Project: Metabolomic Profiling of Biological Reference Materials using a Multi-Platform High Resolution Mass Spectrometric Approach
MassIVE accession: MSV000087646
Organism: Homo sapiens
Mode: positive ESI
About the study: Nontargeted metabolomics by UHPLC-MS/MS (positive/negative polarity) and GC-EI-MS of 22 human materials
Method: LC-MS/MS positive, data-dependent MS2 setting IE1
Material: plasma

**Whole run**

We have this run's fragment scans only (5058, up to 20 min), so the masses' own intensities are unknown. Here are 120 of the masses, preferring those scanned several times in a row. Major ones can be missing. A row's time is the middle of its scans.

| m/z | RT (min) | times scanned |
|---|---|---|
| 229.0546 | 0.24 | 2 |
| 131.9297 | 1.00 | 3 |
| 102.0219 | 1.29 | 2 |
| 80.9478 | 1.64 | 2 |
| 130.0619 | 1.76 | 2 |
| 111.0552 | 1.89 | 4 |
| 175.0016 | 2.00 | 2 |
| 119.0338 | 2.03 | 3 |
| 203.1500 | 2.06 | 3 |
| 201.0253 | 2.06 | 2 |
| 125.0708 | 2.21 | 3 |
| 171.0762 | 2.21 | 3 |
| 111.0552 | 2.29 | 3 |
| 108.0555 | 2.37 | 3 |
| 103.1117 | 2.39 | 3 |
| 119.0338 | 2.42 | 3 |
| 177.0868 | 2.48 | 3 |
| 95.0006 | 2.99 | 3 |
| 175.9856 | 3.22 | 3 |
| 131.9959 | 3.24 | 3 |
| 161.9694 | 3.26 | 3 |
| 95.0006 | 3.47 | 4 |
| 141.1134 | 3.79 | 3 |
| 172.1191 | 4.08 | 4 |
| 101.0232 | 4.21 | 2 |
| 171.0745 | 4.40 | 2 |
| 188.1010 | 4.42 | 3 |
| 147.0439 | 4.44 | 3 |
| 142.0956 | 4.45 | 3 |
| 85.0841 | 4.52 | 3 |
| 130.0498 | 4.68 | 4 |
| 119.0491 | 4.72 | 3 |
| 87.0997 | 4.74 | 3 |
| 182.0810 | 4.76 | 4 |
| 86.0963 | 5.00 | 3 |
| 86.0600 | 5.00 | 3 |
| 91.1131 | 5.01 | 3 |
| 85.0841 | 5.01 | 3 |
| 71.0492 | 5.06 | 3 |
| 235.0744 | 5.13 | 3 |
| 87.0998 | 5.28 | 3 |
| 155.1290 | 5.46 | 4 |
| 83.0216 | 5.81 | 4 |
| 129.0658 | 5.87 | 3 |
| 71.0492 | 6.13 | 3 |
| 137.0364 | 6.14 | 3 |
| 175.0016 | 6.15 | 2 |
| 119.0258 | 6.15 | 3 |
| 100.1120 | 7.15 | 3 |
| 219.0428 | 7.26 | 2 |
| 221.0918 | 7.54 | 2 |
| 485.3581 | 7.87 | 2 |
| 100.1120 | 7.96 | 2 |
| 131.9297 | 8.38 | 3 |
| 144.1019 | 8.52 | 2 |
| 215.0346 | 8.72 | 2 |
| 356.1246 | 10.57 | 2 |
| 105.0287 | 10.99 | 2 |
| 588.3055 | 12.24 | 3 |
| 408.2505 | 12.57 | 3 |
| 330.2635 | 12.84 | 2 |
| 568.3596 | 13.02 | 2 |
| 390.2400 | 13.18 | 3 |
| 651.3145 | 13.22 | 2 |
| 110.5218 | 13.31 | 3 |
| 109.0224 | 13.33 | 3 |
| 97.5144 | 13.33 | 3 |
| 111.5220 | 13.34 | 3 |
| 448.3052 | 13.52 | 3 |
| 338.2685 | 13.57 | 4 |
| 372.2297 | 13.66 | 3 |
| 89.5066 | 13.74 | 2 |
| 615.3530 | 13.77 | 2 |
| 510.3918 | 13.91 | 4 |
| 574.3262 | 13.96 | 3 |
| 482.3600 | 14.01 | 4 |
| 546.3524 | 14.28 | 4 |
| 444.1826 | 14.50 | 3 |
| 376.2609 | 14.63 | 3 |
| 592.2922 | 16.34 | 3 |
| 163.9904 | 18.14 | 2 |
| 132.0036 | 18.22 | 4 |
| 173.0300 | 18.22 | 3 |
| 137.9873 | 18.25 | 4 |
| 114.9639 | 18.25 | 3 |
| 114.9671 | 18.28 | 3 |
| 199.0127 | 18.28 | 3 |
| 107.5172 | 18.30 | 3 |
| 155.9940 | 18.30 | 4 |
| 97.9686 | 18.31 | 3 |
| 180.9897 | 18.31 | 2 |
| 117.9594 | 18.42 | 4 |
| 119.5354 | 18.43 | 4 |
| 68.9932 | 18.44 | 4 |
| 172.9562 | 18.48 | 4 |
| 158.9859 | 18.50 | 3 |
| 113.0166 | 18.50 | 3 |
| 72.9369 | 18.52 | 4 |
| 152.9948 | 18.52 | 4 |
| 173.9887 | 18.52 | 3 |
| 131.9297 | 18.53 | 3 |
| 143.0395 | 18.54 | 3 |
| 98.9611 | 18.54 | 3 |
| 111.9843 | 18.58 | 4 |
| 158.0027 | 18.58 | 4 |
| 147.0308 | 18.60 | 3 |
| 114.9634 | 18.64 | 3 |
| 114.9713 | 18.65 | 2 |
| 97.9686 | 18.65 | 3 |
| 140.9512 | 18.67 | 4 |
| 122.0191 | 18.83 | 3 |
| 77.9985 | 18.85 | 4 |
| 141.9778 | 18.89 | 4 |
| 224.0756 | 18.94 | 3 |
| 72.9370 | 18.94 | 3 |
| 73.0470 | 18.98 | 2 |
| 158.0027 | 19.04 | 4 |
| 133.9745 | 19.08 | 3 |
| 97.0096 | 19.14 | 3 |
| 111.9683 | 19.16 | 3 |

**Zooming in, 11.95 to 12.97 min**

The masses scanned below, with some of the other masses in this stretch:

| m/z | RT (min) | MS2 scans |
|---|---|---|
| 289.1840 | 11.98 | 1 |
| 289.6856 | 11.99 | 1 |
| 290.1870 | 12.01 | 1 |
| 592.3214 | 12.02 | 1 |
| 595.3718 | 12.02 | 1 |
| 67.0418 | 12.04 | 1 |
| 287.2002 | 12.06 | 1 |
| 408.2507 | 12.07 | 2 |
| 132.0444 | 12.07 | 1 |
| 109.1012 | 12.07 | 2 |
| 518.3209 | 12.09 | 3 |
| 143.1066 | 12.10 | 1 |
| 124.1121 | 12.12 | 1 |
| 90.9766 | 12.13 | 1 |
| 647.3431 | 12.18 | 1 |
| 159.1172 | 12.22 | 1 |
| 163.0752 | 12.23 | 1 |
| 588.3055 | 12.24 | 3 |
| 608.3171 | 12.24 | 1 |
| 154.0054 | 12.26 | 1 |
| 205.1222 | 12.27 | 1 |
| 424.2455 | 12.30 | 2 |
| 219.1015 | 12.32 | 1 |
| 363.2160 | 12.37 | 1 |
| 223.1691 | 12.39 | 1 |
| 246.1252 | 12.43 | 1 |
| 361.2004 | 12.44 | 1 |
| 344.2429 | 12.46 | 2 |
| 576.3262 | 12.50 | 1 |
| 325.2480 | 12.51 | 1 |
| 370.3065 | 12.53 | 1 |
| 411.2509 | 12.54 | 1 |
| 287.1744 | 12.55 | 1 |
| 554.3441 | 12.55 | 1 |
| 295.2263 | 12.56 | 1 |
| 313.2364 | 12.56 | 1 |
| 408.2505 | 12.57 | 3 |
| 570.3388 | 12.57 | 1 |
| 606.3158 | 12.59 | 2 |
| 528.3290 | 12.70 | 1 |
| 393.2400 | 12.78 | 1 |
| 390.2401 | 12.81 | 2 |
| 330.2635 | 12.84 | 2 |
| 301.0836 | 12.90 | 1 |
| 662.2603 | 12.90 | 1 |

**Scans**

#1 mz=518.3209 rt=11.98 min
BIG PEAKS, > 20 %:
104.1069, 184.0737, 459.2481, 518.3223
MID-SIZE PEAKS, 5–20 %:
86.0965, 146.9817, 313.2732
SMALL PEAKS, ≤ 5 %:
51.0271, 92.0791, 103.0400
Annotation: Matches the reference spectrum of LPC 16:0: C24H50NO7P, ion [M+Na]+. (lysophosphatidylcholine).
Annotated peaks:
m/z 518.3223 precursor
m/z 459.2481 C21H41NaO7P+ (C3H9N lost)
m/z 313.2732 C19H37O3+
m/z 146.9817 C2H5NaO4P+
m/z 104.1069 C5H14NO+
m/z 86.0965 C5H12N+

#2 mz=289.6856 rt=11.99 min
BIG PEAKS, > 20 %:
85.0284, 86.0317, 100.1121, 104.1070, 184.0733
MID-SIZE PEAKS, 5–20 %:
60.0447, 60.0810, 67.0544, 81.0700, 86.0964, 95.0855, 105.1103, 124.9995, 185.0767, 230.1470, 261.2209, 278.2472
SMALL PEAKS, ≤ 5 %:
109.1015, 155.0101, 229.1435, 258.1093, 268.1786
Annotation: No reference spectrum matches. No formula scored well. By mass alone: 86.0964 C5H12N+, 85.0284 C4H5O2+, 81.0700 C6H9+, 67.0544 C5H7+, 60.0810 C3H10N+, 60.0447 C2H6NO+.

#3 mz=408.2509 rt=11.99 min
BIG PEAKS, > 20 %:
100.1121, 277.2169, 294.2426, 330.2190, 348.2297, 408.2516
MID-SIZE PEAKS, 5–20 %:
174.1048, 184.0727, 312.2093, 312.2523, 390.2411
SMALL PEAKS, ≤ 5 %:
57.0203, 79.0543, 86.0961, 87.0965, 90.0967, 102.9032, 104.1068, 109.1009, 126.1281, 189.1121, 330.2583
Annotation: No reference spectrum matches. Candidate ion formulas, none certain: C19H39NO6P+, score 0.73. Top candidate: [M+H]+ of C19H38NO6P. If C19H39NO6P+: assigned product ions: 390.2411 C19H37NO5P+, 348.2297 C17H35NO4P+, 330.2190 C17H33NO3P+, 312.2523 C18H34NO3+, 294.2426 C18H32NO2+, 277.2169 C18H29O2+, 184.0727 C5H15NO4P+, 126.1281 C8H16N+, 100.1121 C6H14N+. Losses from the precursor: C2H4O2 to 348.2297.

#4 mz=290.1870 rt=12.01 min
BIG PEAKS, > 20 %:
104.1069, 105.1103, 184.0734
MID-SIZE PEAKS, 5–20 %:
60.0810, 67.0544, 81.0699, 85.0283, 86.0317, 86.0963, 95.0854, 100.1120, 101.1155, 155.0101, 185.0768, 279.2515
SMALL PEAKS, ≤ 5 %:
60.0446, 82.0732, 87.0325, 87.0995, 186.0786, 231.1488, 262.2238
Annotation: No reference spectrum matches. No formula scored well. By mass alone: 104.1069 C5H14NO+, 100.1120 C6H14N+, 95.0854 C7H11+, 86.0963 C5H12N+, 85.0283 C4H5O2+, 81.0699 C6H9+, 67.0544 C5H7+, 60.0810 C3H10N+.

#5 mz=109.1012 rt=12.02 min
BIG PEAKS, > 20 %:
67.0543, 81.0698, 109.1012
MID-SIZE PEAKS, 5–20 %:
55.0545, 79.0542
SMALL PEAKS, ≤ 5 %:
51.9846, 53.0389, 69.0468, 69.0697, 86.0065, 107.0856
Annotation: Composition C8H13+; not identified further. Confidence 1.00.
Annotated peaks:
m/z 109.1012 precursor
m/z 81.0698 C6H9+ (C2H4 lost)
m/z 79.0542 C6H7+ (C2H6 lost)
m/z 67.0543 C5H7+ (C3H6 lost)
m/z 55.0545 C4H7+ (C4H6 lost)

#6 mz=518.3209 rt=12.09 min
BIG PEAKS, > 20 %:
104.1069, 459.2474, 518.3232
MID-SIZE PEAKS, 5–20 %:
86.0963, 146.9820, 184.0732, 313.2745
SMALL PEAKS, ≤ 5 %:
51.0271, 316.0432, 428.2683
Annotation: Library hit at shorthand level: LPC 16:0 | C24H50NO7P | [M+Na]+. Belongs to lysophosphatidylcholine.
Annotated peaks:
m/z 518.3232 precursor
m/z 459.2474 C21H41NaO7P+ (C3H9N lost)
m/z 313.2745 C19H37O3+
m/z 146.9820 C2H5NaO4P+
m/z 104.1069 C5H14NO+
m/z 86.0963 C5H12N+

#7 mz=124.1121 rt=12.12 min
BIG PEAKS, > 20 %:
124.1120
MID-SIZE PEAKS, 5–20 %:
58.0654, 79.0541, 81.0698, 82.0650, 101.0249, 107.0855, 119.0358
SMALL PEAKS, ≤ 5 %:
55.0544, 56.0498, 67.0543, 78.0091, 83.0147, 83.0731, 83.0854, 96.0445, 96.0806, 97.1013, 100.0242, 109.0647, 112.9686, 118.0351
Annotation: Composition C8H14N+; not identified further. Confidence 0.99.
Annotated peaks:
m/z 124.1120 precursor
m/z 107.0855 C8H11+ (NH3 lost)
m/z 97.1013 C7H13+ (HCN lost)
m/z 96.0806 C6H10N+ (C2H4 lost)
m/z 83.0854 C6H11+ (C2H3N lost)
m/z 82.0650 C5H8N+ (C3H6 lost)
m/z 81.0698 C6H9+ (C2H5N lost)
m/z 79.0541 C6H7+ (C2H7N lost)
m/z 67.0543 C5H7+ (C3H7N lost)
m/z 58.0654 C3H8N+ (C5H6 lost)
m/z 56.0498 C3H6N+ (C5H8 lost)
m/z 55.0544 C4H7+ (C4H7N lost)

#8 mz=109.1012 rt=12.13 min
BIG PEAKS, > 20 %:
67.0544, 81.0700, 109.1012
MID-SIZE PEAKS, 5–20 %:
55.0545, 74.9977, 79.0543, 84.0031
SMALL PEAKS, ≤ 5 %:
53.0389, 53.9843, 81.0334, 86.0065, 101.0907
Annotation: Composition C8H13+; not identified further. Confidence 1.00.
Annotated peaks:
m/z 109.1012 precursor
m/z 81.0700 C6H9+ (C2H4 lost)
m/z 79.0543 C6H7+ (C2H6 lost)
m/z 67.0544 C5H7+ (C3H6 lost)
m/z 55.0545 C4H7+ (C4H6 lost)

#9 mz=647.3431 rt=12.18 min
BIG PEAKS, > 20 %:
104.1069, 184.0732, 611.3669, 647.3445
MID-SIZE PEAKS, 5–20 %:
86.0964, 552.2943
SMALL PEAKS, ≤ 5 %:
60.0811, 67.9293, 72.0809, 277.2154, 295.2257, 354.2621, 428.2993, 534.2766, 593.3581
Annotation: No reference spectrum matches. No formula scored well. Losses from the precursor: HCl to 611.3669. By mass alone: 104.1069 C5H14NO+, 86.0964 C5H12N+.

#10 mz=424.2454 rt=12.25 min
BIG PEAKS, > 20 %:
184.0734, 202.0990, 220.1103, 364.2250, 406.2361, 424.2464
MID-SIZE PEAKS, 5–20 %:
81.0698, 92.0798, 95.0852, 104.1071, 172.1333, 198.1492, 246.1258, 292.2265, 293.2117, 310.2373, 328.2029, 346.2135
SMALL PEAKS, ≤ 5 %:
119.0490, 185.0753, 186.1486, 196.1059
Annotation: LPC 11:1, C19H38NO7P, [M+H]+; lysophosphatidylcholine by its class-specific fragments. Double-bond position and branching are not determined.
Annotated peaks:
m/z 424.2464 precursor
m/z 406.2361 C19H37NO6P+ (H2O lost)
m/z 364.2250 C17H35NO5P+ (C2H4O2 lost)
m/z 346.2135 C17H33NO4P+ (C2H6O3 lost)
m/z 328.2029 C17H31NO3P+
m/z 310.2373 C18H32NO3+
m/z 293.2117 C18H29O3+
m/z 292.2265 C18H30NO2+
m/z 246.1258 C11H21NO3P+ (C8H18O4 lost)
m/z 220.1103 C9H19NO3P+
m/z 198.1492 C11H20NO2+
m/z 186.1486 C10H20NO2+
m/z 184.0734 C5H15NO4P+
m/z 172.1333 C9H18NO2+
m/z 119.0490 C8H7O+
m/z 104.1071 C5H14NO+
m/z 95.0852 C7H11+
m/z 81.0698 C6H9+

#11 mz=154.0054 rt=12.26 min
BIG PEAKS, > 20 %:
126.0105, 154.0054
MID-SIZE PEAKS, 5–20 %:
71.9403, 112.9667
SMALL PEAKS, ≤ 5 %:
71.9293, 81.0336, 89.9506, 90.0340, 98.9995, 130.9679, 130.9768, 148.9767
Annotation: Composition C7H5ClNO+; not identified further. Confidence 0.95.
Annotated peaks:
m/z 154.0054 precursor
m/z 126.0105 C6H5ClN+ (CO lost)
m/z 112.9667 C4ClNO+•
m/z 98.9995 C5H4Cl+ (C2HNO lost)
m/z 90.0340 C6H4N+ (CHClO lost)
Chance of each structure for C7H6ClNO2 [M+H-H2O]+:
2-amino-5-chlorobenzoic acid, Nc1ccc(Cl)cc1C(=O)O, p=13%
2-Amino-4-chlorobenzoic acid, Nc1cc(Cl)ccc1C(=O)O, p=5%
2-Amino-3-chlorobenzoic acid, Nc1c(Cl)cccc1C(=O)O, p=3%
other, p=79%

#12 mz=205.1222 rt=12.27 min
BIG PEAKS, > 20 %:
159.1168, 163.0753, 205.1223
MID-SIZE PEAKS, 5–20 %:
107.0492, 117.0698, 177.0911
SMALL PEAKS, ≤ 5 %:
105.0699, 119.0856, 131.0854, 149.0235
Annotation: Composition C13H17O2+; not identified further. Confidence 1.00. Likely class: Phenylpropanoic acids.
Annotated peaks:
m/z 205.1223 precursor
m/z 177.0911 C11H13O2+ (C2H4 lost)
m/z 163.0753 C10H11O2+ (C3H6 lost)
m/z 159.1168 C12H15+ (CH2O2 lost)
m/z 117.0698 C9H9+ (C4H8O2 lost)
m/z 107.0492 C7H7O+ (C6H10O lost)

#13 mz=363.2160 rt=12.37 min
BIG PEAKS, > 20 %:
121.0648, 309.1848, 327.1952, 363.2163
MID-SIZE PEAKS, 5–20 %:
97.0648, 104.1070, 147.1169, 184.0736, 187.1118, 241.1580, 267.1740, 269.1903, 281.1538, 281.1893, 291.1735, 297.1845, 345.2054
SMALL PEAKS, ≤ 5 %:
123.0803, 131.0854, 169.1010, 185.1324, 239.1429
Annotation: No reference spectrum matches. No formula scored well. Losses from the precursor: H2O to 345.2054, 2 H2O to 327.1952, 3 H2O to 309.1848. By mass alone: 169.1010 C13H13+, 147.1169 C11H15+, 131.0854 C10H11+, 123.0803 C8H11O+, 121.0648 C8H9O+, 104.1070 C5H14NO+, 97.0648 C6H9O+.

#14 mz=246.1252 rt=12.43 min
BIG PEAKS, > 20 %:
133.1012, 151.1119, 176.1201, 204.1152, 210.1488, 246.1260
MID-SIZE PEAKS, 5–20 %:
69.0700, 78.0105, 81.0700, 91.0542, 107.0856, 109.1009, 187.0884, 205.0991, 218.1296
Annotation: Tentative composition C12H21ClNO2+. Confidence 0.86.
Annotated peaks:
m/z 246.1260 precursor
m/z 218.1296 C11H21ClNO+ (CO lost)
m/z 210.1488 C12H20NO2+ (HCl lost)
m/z 205.0991 C10H18ClO2+ (C2H3N lost)
m/z 204.1152 C10H19ClNO+ (C2H2O lost)
m/z 187.0884 C10H16ClO+ (C2H5NO lost)
m/z 176.1201 C9H19ClN+ (C3H2O2 lost)
m/z 151.1119 C10H15O+ (C2H6ClNO lost)
m/z 133.1012 C10H13+
m/z 109.1009 C8H13+ (C4H8ClNO2 lost)
m/z 107.0856 C8H11+ (C4H10ClNO2 lost)
m/z 91.0542 C7H7+
m/z 81.0700 C6H9+ (C6H12ClNO2 lost)
m/z 78.0105 C2H5ClN+ (C10H16O2 lost)
m/z 69.0700 C5H9+ (C7H12ClNO2 lost)
Chance of each structure for C12H20ClNO2 [M+H]+:
N-[1-(2-chloroacetyl)-4-ethylcyclohexyl]acetamide, CCC1CCC(NC(C)=O)(C(=O)CCl)CC1, p=13%
other, p=87%

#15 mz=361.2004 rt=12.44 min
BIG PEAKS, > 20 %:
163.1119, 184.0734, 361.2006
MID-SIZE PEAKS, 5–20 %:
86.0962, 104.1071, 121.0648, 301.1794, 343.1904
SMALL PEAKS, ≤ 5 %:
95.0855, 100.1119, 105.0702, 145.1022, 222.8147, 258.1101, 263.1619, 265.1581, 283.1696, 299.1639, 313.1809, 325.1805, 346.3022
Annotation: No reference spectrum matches. No formula scored well. Losses from the precursor: H2O to 343.1904, 2 H2O to 325.1805, C2H4O2 to 301.1794. By mass alone: 163.1119 C11H15O+, 121.0648 C8H9O+, 105.0702 C8H9+, 104.1071 C5H14NO+, 100.1119 C6H14N+, 95.0855 C7H11+, 86.0962 C5H12N+.

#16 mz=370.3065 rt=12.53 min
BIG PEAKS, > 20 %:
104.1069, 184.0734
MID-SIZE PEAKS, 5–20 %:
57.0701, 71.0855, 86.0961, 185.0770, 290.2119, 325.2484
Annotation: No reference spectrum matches. No formula scored well. Losses from the precursor: C2H7N to 325.2484. By mass alone: 104.1069 C5H14NO+, 86.0961 C5H12N+, 71.0855 C5H11+, 57.0701 C4H9+.

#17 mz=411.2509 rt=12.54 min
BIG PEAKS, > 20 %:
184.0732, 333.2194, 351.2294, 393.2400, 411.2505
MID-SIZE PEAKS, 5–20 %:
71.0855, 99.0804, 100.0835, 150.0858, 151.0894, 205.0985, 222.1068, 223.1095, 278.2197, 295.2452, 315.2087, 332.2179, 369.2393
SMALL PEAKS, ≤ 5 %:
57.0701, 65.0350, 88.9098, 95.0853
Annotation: Likely formula C24H36O4 ([M+Na]+, ion C24H36NaO4+). This ion alone may not settle the call. Confidence 0.75.
Annotated peaks:
m/z 411.2505 precursor
m/z 393.2400 C24H34NaO3+ (H2O lost)
m/z 369.2393 C22H34NaO3+ (C2H2O lost)
m/z 351.2294 C22H32NaO2+ (C2H4O2 lost)
m/z 333.2194 C22H30NaO+ (C2H6O3 lost)
m/z 223.1095 C14H16NaO+ (C10H20O3 lost)
m/z 99.0804 C6H11O+
m/z 71.0855 C5H11+

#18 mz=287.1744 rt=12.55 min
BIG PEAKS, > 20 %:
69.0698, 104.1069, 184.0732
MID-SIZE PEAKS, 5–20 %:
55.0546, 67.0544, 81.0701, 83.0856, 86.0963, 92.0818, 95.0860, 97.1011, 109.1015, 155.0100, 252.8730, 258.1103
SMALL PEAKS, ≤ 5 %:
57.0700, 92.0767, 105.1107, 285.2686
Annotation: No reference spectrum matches. No formula scored well. By mass alone: 109.1015 C8H13+, 104.1069 C5H14NO+, 97.1011 C7H13+, 95.0860 C7H11+, 86.0963 C5H12N+, 83.0856 C6H11+, 81.0701 C6H9+, 69.0698 C5H9+, 67.0544 C5H7+, 55.0546 C4H7+.

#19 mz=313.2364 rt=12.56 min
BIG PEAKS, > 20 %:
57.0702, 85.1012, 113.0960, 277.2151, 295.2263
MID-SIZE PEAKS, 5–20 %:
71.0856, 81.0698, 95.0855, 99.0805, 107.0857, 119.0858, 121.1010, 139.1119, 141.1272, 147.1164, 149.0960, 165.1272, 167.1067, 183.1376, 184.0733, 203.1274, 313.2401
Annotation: Composition C18H33O4+; not identified further. Confidence 0.99.
Annotated peaks:
m/z 313.2401 precursor
m/z 295.2263 C18H31O3+ (H2O lost)
m/z 277.2151 C18H29O2+ (2 H2O lost)
m/z 203.1274 C10H19O4+ (C8H14 lost)
m/z 183.1376 C11H19O2+ (C7H14O2 lost)
m/z 167.1067 C10H15O2+ (C8H18O2 lost)
m/z 165.1272 C11H17O+ (C7H16O3 lost)
m/z 149.0960 C10H13O+
m/z 147.1164 C11H15+
m/z 141.1272 C9H17O+ (C9H16O3 lost)
m/z 139.1119 C9H15O+ (C9H18O3 lost)
m/z 121.1010 C9H13+ (C9H20O4 lost)
m/z 119.0858 C9H11+
m/z 113.0960 C7H13O+
m/z 107.0857 C8H11+
m/z 99.0805 C6H11O+
m/z 95.0855 C7H11+
m/z 85.1012 C6H13+
m/z 81.0698 C6H9+
m/z 71.0856 C5H11+
m/z 57.0702 C4H9+
Chance of each structure for C18H32O4 [M+H]+:
10,12-dioxooctadecanoic acid, CCCCCCC(=O)CC(=O)CCCCCCCCC(=O)O, p=13%
other, p=87%

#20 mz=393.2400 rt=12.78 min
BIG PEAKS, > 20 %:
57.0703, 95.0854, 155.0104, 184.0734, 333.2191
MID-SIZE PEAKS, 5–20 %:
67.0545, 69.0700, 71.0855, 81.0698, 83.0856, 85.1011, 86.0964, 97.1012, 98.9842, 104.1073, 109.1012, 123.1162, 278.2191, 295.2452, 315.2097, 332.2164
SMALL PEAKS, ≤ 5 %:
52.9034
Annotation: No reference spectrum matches. Candidate ion formulas, none certain: C19H38O6P+, score 0.48. Losses from the precursor: C2H4O2 to 333.2191. By mass alone: 123.1162 C9H15+, 109.1012 C8H13+, 104.1073 C5H14NO+, 97.1012 C7H13+, 95.0854 C7H11+, 86.0964 C5H12N+, 85.1011 C6H13+, 83.0856 C6H11+, 81.0698 C6H9+, 71.0855 C5H11+, 69.0700 C5H9+, 67.0545 C5H7+, 57.0703 C4H9+.

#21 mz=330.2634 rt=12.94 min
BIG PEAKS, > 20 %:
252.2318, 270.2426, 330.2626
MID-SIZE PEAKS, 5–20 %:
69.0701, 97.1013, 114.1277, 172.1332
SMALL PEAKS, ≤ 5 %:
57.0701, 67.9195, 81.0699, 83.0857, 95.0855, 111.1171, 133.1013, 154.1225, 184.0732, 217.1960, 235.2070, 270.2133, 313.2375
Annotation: Composition C18H36NO4+; not identified further. Confidence 1.00.
Annotated peaks:
m/z 330.2626 precursor
m/z 270.2426 C16H32NO2+ (C2H4O2 lost)
m/z 252.2318 C16H30NO+ (C2H6O3 lost)
m/z 172.1332 C9H18NO2+ (C9H18O2 lost)
m/z 114.1277 C7H16N+
m/z 97.1013 C7H13+
m/z 69.0701 C5H9+

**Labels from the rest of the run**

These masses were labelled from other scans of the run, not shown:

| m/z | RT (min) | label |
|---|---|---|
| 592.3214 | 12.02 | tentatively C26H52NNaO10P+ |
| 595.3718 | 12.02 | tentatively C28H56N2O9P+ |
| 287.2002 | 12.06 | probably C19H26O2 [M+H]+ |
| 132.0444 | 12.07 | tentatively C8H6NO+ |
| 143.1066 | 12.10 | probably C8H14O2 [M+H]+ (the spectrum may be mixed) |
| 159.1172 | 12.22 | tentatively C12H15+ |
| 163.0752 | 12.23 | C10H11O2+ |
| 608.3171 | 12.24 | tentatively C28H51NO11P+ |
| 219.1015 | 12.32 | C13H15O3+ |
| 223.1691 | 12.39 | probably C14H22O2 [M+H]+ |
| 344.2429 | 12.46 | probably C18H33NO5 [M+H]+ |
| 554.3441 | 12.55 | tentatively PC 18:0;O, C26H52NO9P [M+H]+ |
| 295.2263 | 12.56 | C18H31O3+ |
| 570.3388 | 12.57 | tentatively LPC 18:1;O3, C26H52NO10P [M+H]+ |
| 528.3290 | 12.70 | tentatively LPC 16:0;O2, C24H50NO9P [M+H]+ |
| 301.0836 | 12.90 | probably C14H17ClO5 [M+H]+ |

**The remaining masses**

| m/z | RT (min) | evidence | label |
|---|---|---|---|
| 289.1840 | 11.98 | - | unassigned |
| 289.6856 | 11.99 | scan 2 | unassigned |
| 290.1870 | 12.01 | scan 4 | unassigned |
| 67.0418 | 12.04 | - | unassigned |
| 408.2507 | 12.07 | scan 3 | unassigned |
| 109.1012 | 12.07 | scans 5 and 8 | C8H13+ |
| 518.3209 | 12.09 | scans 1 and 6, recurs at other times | putatively LPC 16:0, C24H50NO7P [M+Na]+ (perhaps background, or a peak's tail) |
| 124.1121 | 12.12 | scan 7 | C8H14N+ |
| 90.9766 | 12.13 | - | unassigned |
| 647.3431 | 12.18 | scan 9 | unassigned |
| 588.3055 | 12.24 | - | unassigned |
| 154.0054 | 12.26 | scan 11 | C7H5ClNO+ |
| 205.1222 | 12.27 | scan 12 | C13H17O2+ |
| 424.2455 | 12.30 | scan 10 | LPC 11:1, C19H38NO7P [M+H]+ |
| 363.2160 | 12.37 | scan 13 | unassigned |
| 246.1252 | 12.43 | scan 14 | tentatively C12H21ClNO2+ |
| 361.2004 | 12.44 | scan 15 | unassigned |
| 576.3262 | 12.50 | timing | probably [M+Na]+ of the molecule that gives 554.3441 (tentatively PC 18:0;O) |
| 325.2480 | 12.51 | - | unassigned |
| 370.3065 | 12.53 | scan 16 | unassigned |
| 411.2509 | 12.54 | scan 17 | probably C24H36O4 [M+Na]+ |
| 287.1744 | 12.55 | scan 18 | unassigned |
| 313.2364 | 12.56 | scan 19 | C18H33O4+ |
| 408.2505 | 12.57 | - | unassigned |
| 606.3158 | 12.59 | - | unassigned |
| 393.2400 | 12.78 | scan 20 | unassigned |
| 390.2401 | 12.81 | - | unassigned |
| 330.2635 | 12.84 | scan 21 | C18H36NO4+ |
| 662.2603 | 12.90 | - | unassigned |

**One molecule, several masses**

- At 12.55 min, 2 masses probably come from one molecule, tentatively PC 18:0;O (C26H52NO9P): 554.3441 [M+H]+ and 576.3262 [M+Na]+.